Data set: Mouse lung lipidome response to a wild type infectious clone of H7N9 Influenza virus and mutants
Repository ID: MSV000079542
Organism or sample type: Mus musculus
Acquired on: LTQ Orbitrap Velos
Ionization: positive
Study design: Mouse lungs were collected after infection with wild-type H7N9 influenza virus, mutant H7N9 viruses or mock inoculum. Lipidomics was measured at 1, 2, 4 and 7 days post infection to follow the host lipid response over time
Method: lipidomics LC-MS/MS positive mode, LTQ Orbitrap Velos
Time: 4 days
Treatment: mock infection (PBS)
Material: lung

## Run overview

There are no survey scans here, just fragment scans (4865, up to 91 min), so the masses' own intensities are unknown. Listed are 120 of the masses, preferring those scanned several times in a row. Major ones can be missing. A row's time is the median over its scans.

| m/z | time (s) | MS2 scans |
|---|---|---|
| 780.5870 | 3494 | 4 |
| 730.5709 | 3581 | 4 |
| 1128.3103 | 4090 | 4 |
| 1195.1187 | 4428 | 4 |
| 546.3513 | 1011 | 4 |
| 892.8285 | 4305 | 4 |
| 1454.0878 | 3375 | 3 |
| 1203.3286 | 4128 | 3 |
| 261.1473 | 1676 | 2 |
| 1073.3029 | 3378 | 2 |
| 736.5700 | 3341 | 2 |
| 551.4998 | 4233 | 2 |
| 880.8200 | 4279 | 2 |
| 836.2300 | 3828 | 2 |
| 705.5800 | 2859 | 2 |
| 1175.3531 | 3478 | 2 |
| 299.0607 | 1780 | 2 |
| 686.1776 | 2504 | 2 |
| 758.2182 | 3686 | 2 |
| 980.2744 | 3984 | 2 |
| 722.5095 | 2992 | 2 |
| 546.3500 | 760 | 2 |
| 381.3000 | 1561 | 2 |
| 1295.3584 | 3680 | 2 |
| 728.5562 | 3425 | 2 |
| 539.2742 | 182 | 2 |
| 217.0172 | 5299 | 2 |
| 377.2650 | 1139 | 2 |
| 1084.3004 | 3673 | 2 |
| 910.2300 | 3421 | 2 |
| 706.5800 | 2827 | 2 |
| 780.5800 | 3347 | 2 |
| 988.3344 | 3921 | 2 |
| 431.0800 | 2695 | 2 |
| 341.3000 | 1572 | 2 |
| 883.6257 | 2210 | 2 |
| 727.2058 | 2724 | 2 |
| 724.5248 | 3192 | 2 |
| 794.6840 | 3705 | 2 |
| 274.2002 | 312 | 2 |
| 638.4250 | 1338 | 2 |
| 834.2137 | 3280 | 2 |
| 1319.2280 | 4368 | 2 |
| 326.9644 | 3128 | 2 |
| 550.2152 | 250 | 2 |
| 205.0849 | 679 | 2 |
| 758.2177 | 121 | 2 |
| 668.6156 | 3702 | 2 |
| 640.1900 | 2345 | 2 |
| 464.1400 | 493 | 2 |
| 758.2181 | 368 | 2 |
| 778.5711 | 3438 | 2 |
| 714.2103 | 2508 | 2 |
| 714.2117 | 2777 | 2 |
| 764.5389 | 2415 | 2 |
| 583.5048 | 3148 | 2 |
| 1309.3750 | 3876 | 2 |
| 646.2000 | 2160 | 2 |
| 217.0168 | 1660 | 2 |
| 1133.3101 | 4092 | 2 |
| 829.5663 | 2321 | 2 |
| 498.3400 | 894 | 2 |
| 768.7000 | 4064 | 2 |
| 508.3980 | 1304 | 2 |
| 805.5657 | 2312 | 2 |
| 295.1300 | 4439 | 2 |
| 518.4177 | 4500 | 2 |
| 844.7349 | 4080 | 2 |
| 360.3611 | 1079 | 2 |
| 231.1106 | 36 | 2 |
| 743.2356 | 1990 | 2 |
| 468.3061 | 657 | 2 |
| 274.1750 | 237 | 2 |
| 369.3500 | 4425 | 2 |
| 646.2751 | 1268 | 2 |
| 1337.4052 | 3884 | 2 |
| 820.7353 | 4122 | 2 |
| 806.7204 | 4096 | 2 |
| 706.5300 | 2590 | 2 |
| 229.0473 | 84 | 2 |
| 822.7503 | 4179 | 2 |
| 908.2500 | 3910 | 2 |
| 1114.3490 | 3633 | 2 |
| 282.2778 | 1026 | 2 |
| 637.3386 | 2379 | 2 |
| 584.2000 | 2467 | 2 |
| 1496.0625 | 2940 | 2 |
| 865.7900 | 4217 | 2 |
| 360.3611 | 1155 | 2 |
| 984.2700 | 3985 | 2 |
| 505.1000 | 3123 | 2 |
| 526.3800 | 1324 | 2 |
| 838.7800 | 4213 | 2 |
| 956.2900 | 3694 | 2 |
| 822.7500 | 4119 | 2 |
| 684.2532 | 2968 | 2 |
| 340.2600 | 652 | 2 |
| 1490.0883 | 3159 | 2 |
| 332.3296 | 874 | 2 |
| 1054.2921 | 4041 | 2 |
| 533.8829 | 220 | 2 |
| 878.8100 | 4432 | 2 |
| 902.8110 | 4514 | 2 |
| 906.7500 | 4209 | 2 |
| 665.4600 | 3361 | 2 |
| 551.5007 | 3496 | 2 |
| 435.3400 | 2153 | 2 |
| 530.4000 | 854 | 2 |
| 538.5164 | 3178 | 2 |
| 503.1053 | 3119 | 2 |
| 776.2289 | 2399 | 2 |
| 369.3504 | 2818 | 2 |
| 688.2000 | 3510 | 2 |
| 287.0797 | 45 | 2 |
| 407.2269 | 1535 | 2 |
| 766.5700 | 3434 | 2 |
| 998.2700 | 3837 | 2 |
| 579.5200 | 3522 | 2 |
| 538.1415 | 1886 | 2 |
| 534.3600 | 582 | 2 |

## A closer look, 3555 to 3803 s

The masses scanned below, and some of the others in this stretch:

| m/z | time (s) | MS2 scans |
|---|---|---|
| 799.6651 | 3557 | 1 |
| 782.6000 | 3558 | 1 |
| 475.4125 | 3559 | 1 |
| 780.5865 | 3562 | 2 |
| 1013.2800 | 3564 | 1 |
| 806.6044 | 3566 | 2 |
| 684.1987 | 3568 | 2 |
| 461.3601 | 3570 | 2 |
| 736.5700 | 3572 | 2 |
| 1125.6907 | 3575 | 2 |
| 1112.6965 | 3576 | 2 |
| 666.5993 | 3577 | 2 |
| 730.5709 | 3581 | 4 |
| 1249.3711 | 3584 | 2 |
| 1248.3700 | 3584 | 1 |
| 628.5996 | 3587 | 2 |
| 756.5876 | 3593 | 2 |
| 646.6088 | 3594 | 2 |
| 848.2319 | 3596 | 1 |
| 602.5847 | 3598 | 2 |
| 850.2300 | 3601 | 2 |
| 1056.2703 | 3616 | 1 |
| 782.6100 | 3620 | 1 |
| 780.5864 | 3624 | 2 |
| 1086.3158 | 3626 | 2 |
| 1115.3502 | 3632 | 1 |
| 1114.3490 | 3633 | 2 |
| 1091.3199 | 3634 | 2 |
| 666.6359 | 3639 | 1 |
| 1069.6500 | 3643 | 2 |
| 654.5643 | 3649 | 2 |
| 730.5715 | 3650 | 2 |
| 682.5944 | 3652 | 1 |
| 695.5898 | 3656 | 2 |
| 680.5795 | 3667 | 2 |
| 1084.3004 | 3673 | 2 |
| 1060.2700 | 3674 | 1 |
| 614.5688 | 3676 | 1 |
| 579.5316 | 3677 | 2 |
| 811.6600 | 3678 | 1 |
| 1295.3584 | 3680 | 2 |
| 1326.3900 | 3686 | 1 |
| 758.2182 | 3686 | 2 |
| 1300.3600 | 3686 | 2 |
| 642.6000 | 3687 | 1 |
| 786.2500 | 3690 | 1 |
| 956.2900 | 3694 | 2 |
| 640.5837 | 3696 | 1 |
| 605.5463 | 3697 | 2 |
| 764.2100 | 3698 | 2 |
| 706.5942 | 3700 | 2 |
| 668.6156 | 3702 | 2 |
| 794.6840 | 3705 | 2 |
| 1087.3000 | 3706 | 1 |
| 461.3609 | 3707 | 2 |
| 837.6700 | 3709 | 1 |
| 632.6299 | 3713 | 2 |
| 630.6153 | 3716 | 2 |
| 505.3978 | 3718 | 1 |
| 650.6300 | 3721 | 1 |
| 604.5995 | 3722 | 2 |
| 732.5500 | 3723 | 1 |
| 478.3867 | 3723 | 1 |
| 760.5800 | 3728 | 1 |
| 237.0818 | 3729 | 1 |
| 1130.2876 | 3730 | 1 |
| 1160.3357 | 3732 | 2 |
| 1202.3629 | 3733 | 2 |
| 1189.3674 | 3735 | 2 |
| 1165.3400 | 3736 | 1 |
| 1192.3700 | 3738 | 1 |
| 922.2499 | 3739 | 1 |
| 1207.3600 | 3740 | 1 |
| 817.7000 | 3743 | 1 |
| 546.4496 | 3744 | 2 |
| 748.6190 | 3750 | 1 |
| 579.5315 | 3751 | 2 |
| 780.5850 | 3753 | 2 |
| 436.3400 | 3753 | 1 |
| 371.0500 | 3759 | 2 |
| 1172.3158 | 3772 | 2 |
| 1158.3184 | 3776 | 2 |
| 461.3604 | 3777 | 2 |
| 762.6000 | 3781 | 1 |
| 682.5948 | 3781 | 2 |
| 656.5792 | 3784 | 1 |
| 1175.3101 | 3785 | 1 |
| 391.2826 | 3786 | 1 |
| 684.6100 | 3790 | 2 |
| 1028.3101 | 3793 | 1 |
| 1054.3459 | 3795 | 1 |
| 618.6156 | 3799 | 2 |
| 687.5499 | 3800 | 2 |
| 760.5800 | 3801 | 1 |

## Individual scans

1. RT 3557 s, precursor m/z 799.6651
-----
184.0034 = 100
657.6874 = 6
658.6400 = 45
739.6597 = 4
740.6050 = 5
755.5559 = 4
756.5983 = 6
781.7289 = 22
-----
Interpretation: Lipid PE-Cer 44:2;O2 (C46H91N2O6P, [M+H]+); chains and positions are not fixed.
Annotated peaks: 184.0034 C6H5N2O3P+•

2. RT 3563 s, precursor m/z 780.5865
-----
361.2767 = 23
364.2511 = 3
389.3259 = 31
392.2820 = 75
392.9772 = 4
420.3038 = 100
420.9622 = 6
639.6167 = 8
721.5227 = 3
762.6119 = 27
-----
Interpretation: Best ion formula, uncertain: C45H83NO7P+.

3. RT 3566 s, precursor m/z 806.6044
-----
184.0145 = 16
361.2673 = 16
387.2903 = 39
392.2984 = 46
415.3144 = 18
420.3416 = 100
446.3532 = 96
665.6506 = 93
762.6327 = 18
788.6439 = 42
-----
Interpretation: Best ion formula, uncertain: C47H85NO7P+. This scan alone may not settle the call.

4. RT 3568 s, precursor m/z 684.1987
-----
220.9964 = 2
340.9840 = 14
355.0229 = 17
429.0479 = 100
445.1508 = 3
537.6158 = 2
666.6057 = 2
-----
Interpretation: Likely siloxane background ion. This scan alone may not settle the call.

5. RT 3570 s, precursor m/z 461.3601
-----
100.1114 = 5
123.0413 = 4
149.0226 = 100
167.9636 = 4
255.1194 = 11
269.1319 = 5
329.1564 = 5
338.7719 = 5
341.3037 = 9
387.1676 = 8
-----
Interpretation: Likely formula C29H48O4 ([M+H]+, ion C29H49O4+).
Annotated peaks: 149.0226 C8H5O3+; 341.3037 C21H41O3+ loss of C8H8O
Structure candidates for C29H48O4 [M+H]+, most likely first: 16% 1-O-decyl 2-O-undecyl benzene-1,2-dicarboxylate, CCCCCCCCCCCOC(=O)c1ccccc1C(=O)OCCCCCCCCCC; 10% 2-henicosoxycarbonylbenzoic acid, CCCCCCCCCCCCCCCCCCCCCOC(=O)c1ccccc1C(=O)O; 3% 2-O-heptan-2-yl 1-O-tetradecyl benzene-1,2-dicarboxylate, CCCCCCCCCCCCCCOC(=O)c1ccccc1C(=O)OC(C)CCCCC; 71% other

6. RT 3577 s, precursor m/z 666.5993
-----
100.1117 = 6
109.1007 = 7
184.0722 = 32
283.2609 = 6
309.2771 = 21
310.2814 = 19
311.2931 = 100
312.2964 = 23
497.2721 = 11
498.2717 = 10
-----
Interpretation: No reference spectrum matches. No confident formula. By mass alone: 109.1007 C8H13+, 100.1117 C6H14N+.

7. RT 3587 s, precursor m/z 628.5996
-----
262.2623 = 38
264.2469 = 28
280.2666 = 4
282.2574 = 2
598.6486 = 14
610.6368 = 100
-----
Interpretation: Composition C42H78NO2+; not identified further. This scan alone may not settle the call. Much of the strong signal is not assigned to this ion.

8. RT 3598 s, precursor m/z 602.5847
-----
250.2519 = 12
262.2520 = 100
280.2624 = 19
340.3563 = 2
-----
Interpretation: Composition C40H76NO2+; not identified further. Likely class: Fatty Acyls.
Annotated peaks: 250.2519 C17H32N+; 262.2520 C18H32N+; 280.2624 C18H34NO+

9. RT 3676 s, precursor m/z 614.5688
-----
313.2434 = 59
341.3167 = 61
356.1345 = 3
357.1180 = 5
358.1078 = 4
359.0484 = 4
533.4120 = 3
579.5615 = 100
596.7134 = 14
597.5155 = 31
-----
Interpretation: Best ion formula, uncertain: C37H76NO5+. This scan alone may not settle the call.

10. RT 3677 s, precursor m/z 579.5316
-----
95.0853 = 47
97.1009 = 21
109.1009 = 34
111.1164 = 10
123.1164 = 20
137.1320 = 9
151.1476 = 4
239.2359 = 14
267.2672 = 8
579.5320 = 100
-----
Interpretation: Composition C37H71O4+; not identified further. Likely class: Glycerolipids.
Annotated peaks: 95.0853 C7H11+; 97.1009 C7H13+; 109.1009 C8H13+; 111.1164 C8H15+; 123.1164 C9H15+; 137.1320 C10H17+; 151.1476 C11H19+; 239.2359 C16H31O+; 267.2672 C18H35O+; 579.5320 precursor

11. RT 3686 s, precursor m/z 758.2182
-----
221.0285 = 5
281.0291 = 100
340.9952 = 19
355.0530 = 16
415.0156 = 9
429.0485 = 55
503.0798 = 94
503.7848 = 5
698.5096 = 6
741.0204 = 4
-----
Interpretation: Likely siloxane background ion. This scan alone may not settle the call.

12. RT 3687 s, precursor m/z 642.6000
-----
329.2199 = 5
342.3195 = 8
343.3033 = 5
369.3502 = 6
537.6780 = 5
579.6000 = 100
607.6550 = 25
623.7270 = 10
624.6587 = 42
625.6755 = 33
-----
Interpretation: Best ion formula, uncertain: C39H80NO5+.

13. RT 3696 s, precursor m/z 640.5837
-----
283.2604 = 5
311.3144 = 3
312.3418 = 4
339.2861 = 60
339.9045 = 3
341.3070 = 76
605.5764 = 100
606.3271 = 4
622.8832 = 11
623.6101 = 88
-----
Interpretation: Best ion formula, uncertain: C39H78NO5+. This scan alone may not settle the call.

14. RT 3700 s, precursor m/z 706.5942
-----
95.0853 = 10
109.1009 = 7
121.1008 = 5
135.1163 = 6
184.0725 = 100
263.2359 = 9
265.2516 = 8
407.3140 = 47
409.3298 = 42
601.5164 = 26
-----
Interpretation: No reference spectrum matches. No confident formula. By mass alone: 135.1163 C10H15+, 121.1008 C9H13+, 109.1009 C8H13+, 95.0853 C7H11+.

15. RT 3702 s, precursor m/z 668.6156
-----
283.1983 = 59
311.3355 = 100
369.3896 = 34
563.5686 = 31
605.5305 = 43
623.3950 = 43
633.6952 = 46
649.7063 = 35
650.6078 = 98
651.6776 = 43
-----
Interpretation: Composition C41H82NO5+; not identified further. Much of the strong signal is not assigned to this ion.

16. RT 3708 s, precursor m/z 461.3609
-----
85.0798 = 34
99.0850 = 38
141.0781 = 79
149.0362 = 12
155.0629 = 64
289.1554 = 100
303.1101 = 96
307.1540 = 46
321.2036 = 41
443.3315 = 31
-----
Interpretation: Composition C29H49O4+; not identified further. This scan alone may not settle the call. Much of the strong signal is not assigned to this ion.

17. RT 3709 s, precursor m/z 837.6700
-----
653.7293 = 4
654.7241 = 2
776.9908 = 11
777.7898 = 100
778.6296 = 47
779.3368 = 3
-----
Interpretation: Best ion formula, uncertain: C47H93N2NaO6P+. What was isolated is the M+2 isotope of that ion.

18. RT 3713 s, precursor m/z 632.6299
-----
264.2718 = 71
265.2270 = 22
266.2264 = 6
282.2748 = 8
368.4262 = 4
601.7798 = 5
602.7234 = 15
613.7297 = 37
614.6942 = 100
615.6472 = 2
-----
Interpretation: Best ion formula, uncertain: C42H82NO2+. Much of the strong signal is not assigned to this ion.

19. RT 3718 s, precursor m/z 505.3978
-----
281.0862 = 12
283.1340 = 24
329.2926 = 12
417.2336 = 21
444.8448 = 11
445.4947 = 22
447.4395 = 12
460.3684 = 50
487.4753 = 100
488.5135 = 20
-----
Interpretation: Best ion formula, uncertain: C30H53N2O4+. This scan alone may not settle the call.

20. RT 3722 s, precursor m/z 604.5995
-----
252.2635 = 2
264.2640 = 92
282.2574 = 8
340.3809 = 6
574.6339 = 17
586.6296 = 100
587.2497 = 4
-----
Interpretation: Composition C40H78NO2+; not identified further. This scan alone may not settle the call. Much of the strong signal is not assigned to this ion.

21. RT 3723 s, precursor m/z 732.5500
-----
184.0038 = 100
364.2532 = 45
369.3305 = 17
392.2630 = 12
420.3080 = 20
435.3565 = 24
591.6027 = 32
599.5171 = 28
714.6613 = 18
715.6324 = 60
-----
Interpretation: Best ion formula, uncertain: C40H79NO8P+.

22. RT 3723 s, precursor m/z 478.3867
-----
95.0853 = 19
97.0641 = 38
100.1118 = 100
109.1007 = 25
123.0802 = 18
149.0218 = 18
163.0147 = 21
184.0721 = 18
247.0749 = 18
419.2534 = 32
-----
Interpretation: Best ion formula, uncertain: C29H52NO4+.
Annotated peaks: 95.0853 C7H11+; 97.0641 C6H9O+; 100.1118 C6H14N+; 109.1007 C8H13+; 123.0802 C8H11O+

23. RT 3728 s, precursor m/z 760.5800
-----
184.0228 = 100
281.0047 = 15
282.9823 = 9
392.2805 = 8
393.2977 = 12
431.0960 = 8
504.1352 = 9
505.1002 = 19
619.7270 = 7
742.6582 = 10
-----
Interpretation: Best ion formula, uncertain: C42H83NO8P+. This scan alone may not settle the call.
Annotated peaks: 184.0228 C7H6NO5+; 393.2977 C24H41O4+

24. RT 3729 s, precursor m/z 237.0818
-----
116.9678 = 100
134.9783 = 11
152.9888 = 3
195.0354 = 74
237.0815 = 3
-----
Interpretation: Likely inorganic or metal-containing ion.

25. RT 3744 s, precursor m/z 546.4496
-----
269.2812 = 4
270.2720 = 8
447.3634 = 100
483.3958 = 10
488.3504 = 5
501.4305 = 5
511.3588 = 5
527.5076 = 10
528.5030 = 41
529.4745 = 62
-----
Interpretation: Best ion formula, uncertain: C34H60NO4+.

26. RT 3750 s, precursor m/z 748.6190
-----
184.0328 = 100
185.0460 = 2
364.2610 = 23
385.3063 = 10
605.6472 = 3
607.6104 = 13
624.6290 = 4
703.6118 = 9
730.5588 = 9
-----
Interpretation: Best ion formula, uncertain: C42H87NO7P+. This scan alone may not settle the call.

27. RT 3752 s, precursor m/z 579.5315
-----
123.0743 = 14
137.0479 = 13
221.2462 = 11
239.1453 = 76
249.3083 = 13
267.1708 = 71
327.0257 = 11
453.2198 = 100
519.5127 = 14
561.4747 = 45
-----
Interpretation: Composition C37H71O4+; not identified further. This scan alone may not settle the call.

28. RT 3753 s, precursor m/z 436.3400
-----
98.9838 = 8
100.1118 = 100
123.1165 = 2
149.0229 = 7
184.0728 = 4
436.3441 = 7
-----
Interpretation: Best ion formula, uncertain: C26H46NO4+. This ion alone may not settle the call.
Annotated peaks: 149.0229 C8H5O3+; 436.3441 precursor

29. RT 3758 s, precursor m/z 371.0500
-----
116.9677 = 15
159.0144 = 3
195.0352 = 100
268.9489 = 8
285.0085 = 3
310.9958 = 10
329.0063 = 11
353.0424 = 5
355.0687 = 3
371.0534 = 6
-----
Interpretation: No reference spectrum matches. Candidate ion formulas, none certain: C15H16FN2O4S2+, score 0.36.

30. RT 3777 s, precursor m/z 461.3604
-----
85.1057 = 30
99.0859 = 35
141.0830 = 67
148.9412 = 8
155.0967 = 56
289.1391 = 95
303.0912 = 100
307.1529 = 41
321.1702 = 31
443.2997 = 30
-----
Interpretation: Composition C29H49O4+; not identified further. This scan alone may not settle the call. Much of the strong signal is not assigned to this ion.

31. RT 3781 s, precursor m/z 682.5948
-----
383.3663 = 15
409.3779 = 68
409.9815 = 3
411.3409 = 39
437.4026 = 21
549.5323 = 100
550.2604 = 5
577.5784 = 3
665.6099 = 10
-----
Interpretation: Composition C41H80NO6+; not identified further. This scan alone may not settle the call.

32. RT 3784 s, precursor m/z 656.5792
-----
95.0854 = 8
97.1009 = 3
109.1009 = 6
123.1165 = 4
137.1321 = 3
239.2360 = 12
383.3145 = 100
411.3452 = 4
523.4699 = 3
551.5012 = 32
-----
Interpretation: triacylglycerol; TG 36:0; C39H74O6; [M+NH4]+. Sum composition; the individual chains are not resolved.
Annotated peaks: 95.0854 C7H11+; 109.1009 C8H13+; 123.1165 C9H15+; 239.2360 C16H31O+; 383.3145 C23H43O4+; 551.5012 C35H67O4+ loss of C4H11NO2

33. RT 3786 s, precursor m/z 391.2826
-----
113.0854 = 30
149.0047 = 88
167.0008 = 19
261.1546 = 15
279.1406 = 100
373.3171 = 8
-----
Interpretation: Best ion formula, uncertain: C24H39O4+. This scan alone may not settle the call. Much of the strong signal is not assigned to this ion.

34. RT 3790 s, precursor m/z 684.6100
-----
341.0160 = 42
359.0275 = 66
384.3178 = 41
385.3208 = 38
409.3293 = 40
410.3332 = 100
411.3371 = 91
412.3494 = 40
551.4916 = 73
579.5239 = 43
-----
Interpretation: Composition C41H82NO6+; not identified further.

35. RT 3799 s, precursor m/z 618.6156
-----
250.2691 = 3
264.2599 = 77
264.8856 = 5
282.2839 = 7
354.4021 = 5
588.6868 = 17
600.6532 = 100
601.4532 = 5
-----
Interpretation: Composition C41H80NO2+; not identified further. This scan alone may not settle the call. Much of the strong signal is not assigned to this ion.

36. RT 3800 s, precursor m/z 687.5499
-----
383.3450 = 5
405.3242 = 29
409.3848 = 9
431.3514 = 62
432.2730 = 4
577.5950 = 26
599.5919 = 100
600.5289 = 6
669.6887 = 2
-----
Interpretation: Composition C41H76NaO6+; not identified further. This scan alone may not settle the call.

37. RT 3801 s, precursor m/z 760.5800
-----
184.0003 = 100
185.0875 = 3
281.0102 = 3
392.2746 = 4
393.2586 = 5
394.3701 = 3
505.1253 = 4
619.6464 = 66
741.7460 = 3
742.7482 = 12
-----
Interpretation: Likely the lipid PC 34:1 (C42H82NO8P, [M+H]+).
Annotated peaks: 184.0003 C3H7NO6P+

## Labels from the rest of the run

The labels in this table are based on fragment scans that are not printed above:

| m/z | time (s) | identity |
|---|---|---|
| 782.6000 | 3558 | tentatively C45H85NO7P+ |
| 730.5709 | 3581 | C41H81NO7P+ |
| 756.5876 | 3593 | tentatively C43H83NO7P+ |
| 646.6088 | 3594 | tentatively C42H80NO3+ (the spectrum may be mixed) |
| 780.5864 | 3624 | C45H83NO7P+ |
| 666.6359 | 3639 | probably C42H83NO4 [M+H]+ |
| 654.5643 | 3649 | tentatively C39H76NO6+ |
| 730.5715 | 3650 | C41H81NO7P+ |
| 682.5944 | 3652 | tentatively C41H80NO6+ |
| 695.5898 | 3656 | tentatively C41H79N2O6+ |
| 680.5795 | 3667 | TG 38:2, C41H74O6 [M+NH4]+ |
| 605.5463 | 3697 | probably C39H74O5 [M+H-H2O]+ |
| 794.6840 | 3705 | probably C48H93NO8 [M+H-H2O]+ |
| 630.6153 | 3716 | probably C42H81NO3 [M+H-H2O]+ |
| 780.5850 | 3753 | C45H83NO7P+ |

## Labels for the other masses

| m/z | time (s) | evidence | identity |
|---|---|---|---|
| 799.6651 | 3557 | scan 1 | PE-Cer 44:2;O2, C46H91N2O6P [M+H]+ |
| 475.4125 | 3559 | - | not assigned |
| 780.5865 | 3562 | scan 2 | tentatively C45H83NO7P+ |
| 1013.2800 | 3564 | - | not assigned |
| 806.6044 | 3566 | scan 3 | tentatively C47H85NO7P+ |
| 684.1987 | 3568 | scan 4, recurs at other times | probably a siloxane background ion (perhaps background, or a peak's tail) |
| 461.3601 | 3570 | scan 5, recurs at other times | probably C29H48O4 [M+H]+ (perhaps background, or a peak's tail) |
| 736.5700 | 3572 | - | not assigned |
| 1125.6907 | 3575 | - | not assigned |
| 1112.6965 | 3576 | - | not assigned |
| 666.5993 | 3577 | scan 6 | not assigned |
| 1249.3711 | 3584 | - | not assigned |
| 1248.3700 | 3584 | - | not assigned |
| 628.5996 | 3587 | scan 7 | probably C42H78NO2+ (the spectrum may be mixed) |
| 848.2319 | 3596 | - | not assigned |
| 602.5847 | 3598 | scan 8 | C40H76NO2+ |
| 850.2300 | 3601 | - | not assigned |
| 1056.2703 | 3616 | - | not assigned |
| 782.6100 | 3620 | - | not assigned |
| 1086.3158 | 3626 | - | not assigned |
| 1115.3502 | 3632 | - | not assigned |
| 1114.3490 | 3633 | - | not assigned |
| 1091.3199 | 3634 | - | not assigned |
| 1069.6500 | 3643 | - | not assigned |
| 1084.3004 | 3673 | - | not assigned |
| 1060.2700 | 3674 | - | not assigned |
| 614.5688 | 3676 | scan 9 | tentatively C37H76NO5+ |
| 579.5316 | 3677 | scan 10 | C37H71O4+ |
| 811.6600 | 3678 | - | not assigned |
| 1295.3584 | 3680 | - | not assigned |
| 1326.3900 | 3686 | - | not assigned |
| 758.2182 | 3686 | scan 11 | probably a siloxane background ion |
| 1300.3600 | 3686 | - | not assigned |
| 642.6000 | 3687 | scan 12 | tentatively C39H80NO5+ |
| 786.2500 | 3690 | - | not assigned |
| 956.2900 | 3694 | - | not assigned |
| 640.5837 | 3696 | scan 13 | tentatively C39H78NO5+ |
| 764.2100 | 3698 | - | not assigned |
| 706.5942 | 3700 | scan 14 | not assigned |
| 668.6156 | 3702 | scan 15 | probably C41H82NO5+ (the spectrum may be mixed) |
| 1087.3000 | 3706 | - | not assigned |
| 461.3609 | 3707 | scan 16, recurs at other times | probably C29H49O4+ (the spectrum may be mixed) (perhaps background, or a peak's tail) |
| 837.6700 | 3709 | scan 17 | perhaps an isotope peak of C47H93N2NaO6P+ |
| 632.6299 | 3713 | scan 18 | tentatively C42H82NO2+ (the spectrum may be mixed) |
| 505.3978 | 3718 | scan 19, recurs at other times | tentatively C30H53N2O4+ (perhaps background, or a peak's tail) |
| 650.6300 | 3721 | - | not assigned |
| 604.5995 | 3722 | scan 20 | probably C40H78NO2+ (the spectrum may be mixed) |
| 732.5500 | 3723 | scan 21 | tentatively C40H79NO8P+ |
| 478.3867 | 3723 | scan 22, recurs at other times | tentatively C29H52NO4+ (perhaps background, or a peak's tail) |
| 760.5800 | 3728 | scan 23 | tentatively C42H83NO8P+ |
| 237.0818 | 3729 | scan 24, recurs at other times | probably an inorganic or metal-containing ion (perhaps background, or a peak's tail) |
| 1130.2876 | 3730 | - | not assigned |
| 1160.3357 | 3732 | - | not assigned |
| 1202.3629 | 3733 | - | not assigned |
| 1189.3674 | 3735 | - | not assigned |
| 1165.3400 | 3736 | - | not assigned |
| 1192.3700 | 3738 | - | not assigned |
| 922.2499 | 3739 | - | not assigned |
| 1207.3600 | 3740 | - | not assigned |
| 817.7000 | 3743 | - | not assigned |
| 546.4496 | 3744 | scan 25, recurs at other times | tentatively C34H60NO4+ (perhaps background, or a peak's tail) |
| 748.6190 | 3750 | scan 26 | tentatively C42H87NO7P+ |
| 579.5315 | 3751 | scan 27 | probably C37H71O4+ |
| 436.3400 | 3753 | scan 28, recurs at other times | tentatively C26H46NO4+ (perhaps background, or a peak's tail) |
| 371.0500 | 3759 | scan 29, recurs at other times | not assigned (perhaps background, or a peak's tail) |
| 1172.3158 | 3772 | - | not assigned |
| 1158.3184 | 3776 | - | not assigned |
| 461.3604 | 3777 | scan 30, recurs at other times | probably C29H49O4+ (the spectrum may be mixed) (perhaps background, or a peak's tail) |
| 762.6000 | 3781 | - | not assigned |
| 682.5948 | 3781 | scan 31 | probably C41H80NO6+ |
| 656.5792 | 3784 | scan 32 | TG 36:0, C39H74O6 [M+NH4]+ |
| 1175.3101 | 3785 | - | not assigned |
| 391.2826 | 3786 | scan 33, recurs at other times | tentatively C24H39O4+ (the spectrum may be mixed) (perhaps background, or a peak's tail) |
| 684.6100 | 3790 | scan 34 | probably C41H82NO6+ |
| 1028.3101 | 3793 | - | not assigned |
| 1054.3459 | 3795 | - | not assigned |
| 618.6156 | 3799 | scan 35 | probably C41H80NO2+ (the spectrum may be mixed) |
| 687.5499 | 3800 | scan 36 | probably C41H76NaO6+ |
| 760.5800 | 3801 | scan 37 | likely PC 34:1, C42H82NO8P [M+H]+ |